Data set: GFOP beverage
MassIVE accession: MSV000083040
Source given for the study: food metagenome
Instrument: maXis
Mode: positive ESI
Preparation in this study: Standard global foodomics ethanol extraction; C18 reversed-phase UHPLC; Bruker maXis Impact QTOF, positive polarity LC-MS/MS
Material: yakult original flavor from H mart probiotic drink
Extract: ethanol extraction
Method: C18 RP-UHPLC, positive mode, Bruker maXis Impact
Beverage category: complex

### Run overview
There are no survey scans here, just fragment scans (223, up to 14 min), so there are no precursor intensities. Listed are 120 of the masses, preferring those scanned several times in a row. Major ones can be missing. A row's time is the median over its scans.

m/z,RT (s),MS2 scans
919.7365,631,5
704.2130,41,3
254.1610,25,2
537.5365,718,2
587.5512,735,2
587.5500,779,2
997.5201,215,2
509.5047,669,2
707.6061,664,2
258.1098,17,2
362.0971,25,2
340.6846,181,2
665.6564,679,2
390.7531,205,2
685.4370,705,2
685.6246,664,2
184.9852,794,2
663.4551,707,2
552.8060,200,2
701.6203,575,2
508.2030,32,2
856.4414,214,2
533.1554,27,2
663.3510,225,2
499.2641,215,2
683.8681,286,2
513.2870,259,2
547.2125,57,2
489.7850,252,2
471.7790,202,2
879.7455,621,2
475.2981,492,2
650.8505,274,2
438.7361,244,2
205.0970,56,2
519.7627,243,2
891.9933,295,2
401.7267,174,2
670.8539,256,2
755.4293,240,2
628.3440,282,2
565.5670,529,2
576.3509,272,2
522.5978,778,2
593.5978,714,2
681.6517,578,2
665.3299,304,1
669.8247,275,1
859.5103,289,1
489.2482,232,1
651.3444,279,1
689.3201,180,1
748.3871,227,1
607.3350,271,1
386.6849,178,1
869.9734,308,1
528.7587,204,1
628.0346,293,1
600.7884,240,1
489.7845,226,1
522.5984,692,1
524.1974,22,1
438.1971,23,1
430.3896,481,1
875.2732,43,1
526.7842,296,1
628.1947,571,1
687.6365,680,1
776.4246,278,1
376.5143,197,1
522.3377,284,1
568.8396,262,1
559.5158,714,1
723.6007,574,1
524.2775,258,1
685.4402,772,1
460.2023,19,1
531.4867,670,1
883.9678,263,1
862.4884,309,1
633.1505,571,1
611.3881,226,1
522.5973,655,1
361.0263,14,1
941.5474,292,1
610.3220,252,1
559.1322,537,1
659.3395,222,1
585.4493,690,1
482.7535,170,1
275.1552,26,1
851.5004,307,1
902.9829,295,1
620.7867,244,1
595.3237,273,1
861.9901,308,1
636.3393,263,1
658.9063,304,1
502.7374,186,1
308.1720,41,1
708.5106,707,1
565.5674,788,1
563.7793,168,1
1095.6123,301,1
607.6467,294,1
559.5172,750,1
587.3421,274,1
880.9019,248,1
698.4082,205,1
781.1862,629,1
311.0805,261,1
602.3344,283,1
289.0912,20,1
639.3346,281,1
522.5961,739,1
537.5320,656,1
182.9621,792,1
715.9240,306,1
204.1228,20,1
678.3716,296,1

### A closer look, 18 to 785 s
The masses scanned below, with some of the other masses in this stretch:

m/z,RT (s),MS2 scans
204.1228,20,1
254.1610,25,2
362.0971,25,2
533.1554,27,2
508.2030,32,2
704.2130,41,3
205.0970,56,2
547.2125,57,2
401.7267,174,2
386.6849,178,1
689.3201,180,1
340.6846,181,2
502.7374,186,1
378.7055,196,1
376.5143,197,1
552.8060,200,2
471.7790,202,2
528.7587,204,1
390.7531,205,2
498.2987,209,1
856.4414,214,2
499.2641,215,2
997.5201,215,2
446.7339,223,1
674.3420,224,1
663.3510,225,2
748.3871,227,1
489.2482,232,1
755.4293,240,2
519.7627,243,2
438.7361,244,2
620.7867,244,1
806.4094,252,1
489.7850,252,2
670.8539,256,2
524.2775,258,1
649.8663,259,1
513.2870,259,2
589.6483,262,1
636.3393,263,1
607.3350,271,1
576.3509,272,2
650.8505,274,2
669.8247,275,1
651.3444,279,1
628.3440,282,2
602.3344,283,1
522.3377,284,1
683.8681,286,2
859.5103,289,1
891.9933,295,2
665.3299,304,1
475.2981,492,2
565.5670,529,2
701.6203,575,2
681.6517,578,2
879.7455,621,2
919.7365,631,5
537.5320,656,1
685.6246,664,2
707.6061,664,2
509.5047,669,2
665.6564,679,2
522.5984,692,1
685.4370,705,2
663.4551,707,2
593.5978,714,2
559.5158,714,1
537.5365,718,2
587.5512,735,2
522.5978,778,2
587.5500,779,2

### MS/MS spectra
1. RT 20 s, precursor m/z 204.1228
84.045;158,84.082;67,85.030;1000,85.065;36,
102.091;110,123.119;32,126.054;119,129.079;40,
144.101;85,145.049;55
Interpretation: Ion formula C9H18NO4+; adduct and structure open.

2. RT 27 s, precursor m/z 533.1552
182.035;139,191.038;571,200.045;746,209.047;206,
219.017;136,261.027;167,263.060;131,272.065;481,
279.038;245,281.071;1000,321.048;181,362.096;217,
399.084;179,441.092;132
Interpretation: Neutral losses: C12H20O10 to 209.047. No confident formula. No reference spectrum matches.

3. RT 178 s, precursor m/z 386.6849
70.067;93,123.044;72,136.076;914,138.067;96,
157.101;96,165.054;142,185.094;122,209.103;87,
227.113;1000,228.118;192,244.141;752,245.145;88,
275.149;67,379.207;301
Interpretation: By mass alone: 157.101 C12H13+. No confident formula. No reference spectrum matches.

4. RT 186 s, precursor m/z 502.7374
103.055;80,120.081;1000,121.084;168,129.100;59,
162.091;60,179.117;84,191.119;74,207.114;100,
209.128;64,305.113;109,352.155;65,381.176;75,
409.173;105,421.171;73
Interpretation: By mass alone: 120.081 C8H10N+, 103.055 C8H7+. Commonly read as 120.081 (phenylalanine immonium), though other structures fit. No confident formula. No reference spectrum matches.

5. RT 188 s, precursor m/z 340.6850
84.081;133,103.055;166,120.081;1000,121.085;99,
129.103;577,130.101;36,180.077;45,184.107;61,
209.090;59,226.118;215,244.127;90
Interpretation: By mass alone: 129.103 C6H13N2O+, 120.081 C8H10N+, 103.055 C8H7+, 84.081 C5H10N+. Commonly read as 120.081 (phenylalanine immonium), though other structures fit. No confident formula. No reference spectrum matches.

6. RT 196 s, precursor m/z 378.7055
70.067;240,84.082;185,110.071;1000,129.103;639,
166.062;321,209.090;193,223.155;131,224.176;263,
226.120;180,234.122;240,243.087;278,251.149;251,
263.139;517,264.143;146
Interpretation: No confident formula. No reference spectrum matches.

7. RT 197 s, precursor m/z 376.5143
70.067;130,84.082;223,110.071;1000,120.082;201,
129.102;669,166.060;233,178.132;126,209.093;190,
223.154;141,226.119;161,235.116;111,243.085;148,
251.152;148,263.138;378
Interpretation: By mass alone: 120.082 C8H10N+, 84.082 C5H10N+. Commonly read as 120.082 (phenylalanine immonium), 84.082 (lysine or pipecolate immonium), though other structures fit. No confident formula. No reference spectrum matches.

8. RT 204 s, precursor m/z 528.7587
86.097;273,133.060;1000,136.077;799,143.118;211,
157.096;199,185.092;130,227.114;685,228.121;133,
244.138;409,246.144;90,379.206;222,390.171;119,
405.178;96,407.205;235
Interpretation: By mass alone: 136.077 C8H10NO+, 86.097 C5H12N+. Commonly read as 136.077 (tyrosine immonium), 86.097 (leucine or isoleucine immonium), though other structures fit. No confident formula. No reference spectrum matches.

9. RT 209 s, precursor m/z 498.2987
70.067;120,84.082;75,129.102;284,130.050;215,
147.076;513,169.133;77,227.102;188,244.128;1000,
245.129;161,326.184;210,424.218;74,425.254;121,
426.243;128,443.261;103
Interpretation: By mass alone: 130.050 C5H8NO3+, 84.082 C5H10N+. No confident formula. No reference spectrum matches.

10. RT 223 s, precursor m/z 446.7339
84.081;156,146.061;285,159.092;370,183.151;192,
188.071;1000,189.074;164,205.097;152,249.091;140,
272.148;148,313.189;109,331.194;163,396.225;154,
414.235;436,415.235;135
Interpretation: By mass alone: 159.092 C10H11N2+, 84.081 C5H10N+. Commonly read as 159.092 (tryptophan immonium), 84.081 (lysine or pipecolate immonium), though other structures fit. No confident formula. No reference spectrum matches.

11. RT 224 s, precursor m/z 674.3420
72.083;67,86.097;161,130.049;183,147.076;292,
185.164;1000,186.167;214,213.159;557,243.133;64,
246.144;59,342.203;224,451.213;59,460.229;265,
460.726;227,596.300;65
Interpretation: By mass alone: 147.076 C5H11N2O3+, 130.049 C5H8NO3+, 86.097 C5H12N+. Commonly read as 86.097 (leucine or isoleucine immonium), though other structures fit. No confident formula. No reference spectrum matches.

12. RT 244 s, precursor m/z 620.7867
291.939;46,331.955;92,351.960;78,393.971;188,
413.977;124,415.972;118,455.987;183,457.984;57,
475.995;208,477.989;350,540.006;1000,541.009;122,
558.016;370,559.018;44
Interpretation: Likely inorganic or metal-containing ion. Confidence 0.80.

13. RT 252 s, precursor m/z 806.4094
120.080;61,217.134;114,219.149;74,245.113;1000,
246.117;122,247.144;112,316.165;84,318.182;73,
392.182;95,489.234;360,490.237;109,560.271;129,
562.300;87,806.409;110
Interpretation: Tentatively CC(NC(=O)C(NC(=O)C(N)Cc1ccccc1)C(C)C)C(=O)N1CCCC1C(=O)NC(Cc1ccccc1)C(=O)N1CCCC1C(=O)NC(CCC(=O)O)C(=O)O or a related isomer (C41H55N7O10, [M+H]+). Confidence 0.60. Class: Carboxylic acids and derivatives.
Peaks:
120.080 C8H10N+
217.134 C13H17N2O+
219.149 C13H19N2O+
247.144 C14H19N2O2+
316.165 C17H22N3O3+
318.182 C17H24N3O3+
806.409 precursor

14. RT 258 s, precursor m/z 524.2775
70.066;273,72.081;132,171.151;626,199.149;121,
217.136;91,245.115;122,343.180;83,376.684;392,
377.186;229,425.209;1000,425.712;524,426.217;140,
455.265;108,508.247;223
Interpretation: By mass alone: 171.151 C9H19N2O+, 72.081 C4H10N+. No confident formula. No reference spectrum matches.

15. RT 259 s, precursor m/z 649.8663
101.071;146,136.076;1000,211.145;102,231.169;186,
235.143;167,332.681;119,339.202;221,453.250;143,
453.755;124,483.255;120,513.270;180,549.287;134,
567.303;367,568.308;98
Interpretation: By mass alone: 101.071 C4H9N2O+. No confident formula. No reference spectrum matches.

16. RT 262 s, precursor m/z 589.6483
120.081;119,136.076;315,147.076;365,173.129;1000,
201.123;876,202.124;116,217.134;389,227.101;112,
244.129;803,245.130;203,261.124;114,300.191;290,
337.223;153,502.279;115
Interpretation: By mass alone: 147.076 C5H11N2O3+, 120.081 C8H10N+. No confident formula. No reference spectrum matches.

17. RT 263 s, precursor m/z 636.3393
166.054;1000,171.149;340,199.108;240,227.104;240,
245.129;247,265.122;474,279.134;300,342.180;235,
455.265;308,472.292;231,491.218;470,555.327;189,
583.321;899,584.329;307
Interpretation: No confident formula. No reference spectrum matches.

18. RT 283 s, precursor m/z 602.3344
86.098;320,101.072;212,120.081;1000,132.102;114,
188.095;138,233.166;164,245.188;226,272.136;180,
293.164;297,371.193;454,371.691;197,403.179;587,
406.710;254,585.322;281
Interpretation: By mass alone: 120.081 C8H10N+, 101.072 C4H9N2O+. Commonly read as 120.081 (phenylalanine immonium), though other structures fit. No confident formula. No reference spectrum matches.

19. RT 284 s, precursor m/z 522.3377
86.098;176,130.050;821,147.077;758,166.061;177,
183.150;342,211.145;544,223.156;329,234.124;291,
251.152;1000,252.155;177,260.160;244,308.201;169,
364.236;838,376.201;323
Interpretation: By mass alone: 130.050 C5H8NO3+. No confident formula. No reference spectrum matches.

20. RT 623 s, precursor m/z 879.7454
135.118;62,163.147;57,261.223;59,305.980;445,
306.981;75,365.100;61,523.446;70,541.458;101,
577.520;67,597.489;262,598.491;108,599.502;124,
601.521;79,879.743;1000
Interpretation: Ion formula probably C57H99O6+.

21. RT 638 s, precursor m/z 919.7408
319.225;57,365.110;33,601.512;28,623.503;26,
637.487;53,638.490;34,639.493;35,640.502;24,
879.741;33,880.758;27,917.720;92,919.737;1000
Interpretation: Ion formula probably C57H100NaO7+. Confidence 0.90. Class: Glycerolipids.
Peaks:
637.487 C41H65O5+
639.493 C39H68NaO5+
919.737 precursor

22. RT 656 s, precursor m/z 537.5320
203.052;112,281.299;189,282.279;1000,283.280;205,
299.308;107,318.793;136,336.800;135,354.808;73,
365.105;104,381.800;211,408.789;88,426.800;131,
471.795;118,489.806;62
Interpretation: Tentatively N-[2-(hexadecanoylamino)ethyl]hexadecanamide, CCCCCCCCCCCCCCCC(=O)NCCNC(=O)CCCCCCCCCCCCCCC or a related isomer (C34H68N2O2, [M+H]+). Some main peaks are unassigned, so the spectrum may be mixed.

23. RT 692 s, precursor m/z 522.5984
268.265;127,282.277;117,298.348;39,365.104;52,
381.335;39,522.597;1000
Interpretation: Ion formula probably C36H76N+.

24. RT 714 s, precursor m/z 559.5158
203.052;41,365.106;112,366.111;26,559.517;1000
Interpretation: Ion formula probably C34H68N2NaO2+. This ion alone may not settle the call.

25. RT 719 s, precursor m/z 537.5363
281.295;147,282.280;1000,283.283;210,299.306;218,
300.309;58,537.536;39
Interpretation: Tentatively N-[2-(hexadecanoylamino)ethyl]hexadecanamide, CCCCCCCCCCCCCCCC(=O)NCCNC(=O)CCCCCCCCCCCCCCC or a related isomer (C34H68N2O2, [M+H]+). Confidence 0.68. Class: Fatty Acyls.
Peaks:
281.295 C18H37N2+
282.280 C18H36NO+
299.306 C18H39N2O+
537.536 precursor

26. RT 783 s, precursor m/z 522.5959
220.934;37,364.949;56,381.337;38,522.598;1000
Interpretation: Ion formula probably C36H76N+.

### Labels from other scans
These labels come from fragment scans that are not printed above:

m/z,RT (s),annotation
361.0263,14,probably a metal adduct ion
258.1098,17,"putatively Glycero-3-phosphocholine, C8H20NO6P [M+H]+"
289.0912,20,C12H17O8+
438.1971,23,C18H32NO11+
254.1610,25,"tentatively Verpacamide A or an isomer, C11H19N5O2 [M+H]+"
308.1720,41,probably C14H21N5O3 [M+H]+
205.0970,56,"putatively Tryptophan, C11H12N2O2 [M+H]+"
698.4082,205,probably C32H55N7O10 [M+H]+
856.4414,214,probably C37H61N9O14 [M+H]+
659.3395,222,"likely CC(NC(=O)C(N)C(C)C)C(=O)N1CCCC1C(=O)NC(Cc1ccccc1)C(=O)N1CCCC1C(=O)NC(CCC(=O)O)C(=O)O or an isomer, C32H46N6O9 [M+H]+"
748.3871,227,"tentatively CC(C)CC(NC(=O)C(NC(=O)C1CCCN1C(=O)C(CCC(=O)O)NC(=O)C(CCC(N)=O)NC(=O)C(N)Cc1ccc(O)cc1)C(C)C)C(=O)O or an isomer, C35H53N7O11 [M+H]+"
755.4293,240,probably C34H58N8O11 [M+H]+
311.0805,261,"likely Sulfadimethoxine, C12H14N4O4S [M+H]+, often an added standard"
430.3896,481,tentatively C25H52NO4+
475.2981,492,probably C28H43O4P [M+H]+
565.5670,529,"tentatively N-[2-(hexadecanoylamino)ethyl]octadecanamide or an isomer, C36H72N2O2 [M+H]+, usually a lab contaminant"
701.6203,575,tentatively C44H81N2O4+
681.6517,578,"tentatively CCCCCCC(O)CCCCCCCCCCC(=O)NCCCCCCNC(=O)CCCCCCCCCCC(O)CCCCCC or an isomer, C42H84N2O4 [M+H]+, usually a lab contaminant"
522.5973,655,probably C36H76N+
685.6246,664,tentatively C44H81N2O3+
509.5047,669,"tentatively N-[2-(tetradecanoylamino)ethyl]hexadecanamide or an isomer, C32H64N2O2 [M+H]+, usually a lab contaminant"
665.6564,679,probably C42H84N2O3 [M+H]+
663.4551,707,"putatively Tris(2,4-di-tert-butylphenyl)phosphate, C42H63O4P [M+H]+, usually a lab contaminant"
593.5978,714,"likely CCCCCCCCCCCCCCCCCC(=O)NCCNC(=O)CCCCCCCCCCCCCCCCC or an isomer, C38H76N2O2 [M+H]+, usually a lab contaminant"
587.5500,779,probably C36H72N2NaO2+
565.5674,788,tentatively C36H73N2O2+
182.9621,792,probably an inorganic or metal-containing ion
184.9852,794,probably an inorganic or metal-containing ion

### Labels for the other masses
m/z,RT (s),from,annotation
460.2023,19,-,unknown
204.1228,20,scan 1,probably C9H18NO4+
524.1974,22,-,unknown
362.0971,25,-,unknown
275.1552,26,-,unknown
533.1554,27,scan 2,unknown
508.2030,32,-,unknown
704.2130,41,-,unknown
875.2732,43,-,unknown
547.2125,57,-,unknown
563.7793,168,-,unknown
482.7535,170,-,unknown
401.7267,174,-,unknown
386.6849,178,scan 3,unknown
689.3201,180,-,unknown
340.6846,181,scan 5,unknown
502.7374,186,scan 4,unknown
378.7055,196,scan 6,unknown
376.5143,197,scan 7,unknown
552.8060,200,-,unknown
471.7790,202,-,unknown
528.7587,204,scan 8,unknown
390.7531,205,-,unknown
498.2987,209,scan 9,unknown
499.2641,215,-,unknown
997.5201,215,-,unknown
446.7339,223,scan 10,unknown
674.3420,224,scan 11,unknown
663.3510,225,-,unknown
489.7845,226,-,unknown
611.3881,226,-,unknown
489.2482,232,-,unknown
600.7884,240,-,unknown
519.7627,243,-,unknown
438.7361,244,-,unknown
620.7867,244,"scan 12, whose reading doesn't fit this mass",unknown
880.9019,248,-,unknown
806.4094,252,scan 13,"tentatively CC(NC(=O)C(NC(=O)C(N)Cc1ccccc1)C(C)C)C(=O)N1CCCC1C(=O)NC(Cc1ccccc1)C(=O)N1CCCC1C(=O)NC(CCC(=O)O)C(=O)O or an isomer, C41H55N7O10 [M+H]+"
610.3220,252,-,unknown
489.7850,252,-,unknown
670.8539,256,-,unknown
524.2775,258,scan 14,unknown
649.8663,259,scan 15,unknown
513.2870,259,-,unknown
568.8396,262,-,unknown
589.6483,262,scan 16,unknown
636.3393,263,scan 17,unknown
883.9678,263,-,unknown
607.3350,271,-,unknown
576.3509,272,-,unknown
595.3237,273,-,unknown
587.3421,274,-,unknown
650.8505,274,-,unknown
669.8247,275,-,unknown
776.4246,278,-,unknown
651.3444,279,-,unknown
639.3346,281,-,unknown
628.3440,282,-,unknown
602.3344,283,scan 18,unknown
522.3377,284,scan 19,unknown
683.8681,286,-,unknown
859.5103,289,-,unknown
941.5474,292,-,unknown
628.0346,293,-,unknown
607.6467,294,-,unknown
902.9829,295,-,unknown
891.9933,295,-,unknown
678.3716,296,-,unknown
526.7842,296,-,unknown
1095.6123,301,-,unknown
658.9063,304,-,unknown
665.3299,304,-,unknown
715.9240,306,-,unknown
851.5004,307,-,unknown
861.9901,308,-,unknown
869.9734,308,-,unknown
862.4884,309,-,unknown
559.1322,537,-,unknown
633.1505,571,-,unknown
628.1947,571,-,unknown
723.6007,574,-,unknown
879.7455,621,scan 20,tentatively C57H99O6+
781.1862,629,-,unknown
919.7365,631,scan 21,tentatively C57H100NaO7+
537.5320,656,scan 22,"tentatively N-[2-(hexadecanoylamino)ethyl]hexadecanamide or an isomer, C34H68N2O2 [M+H]+ (the spectrum may be mixed), usually a lab contaminant"
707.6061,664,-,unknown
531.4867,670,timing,"probably [M+Na]+ of the molecule that gives 509.5047 (C32H64N2O2), usually a lab contaminant"
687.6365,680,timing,probably [M+Na]+ of the molecule that gives 665.6564 (C42H84N2O3)
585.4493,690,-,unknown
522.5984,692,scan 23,tentatively C36H76N+
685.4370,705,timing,"probably [M+Na]+ of the molecule that gives 663.4551 (putatively Tris(2,4-di-tert-butylphenyl)phosphate), usually a lab contaminant"
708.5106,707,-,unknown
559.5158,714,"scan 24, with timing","probably [M+Na]+ of the molecule that gives 537.5365 (tentatively N-[2-(hexadecanoylamino)ethyl]hexadecanamide or an isomer), usually a lab contaminant"
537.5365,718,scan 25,"tentatively N-[2-(hexadecanoylamino)ethyl]hexadecanamide or an isomer, C34H68N2O2 [M+H]+, usually a lab contaminant"
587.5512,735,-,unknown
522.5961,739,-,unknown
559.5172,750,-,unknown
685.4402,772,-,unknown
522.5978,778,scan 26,tentatively C36H76N+

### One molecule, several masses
- At 669 s, 2 masses probably come from one molecule, tentatively N-[2-(tetradecanoylamino)ethyl]hexadecanamide or an isomer (C32H64N2O2), usually a lab contaminant: 509.5047 [M+H]+ and 531.4867 [M+Na]+.
- At 679 s, 2 masses probably come from one molecule, C42H84N2O3: 665.6564 [M+H]+ and 687.6365 [M+Na]+.
- At 707 s, 2 masses probably come from one molecule, putatively Tris(2,4-di-tert-butylphenyl)phosphate (C42H63O4P), usually a lab contaminant: 663.4551 [M+H]+ and 685.4370 [M+Na]+.
- At 718 s, 2 masses probably come from one molecule, tentatively N-[2-(hexadecanoylamino)ethyl]hexadecanamide or an isomer (C34H68N2O2), usually a lab contaminant: 537.5365 [M+H]+ and 559.5158 [M+Na]+.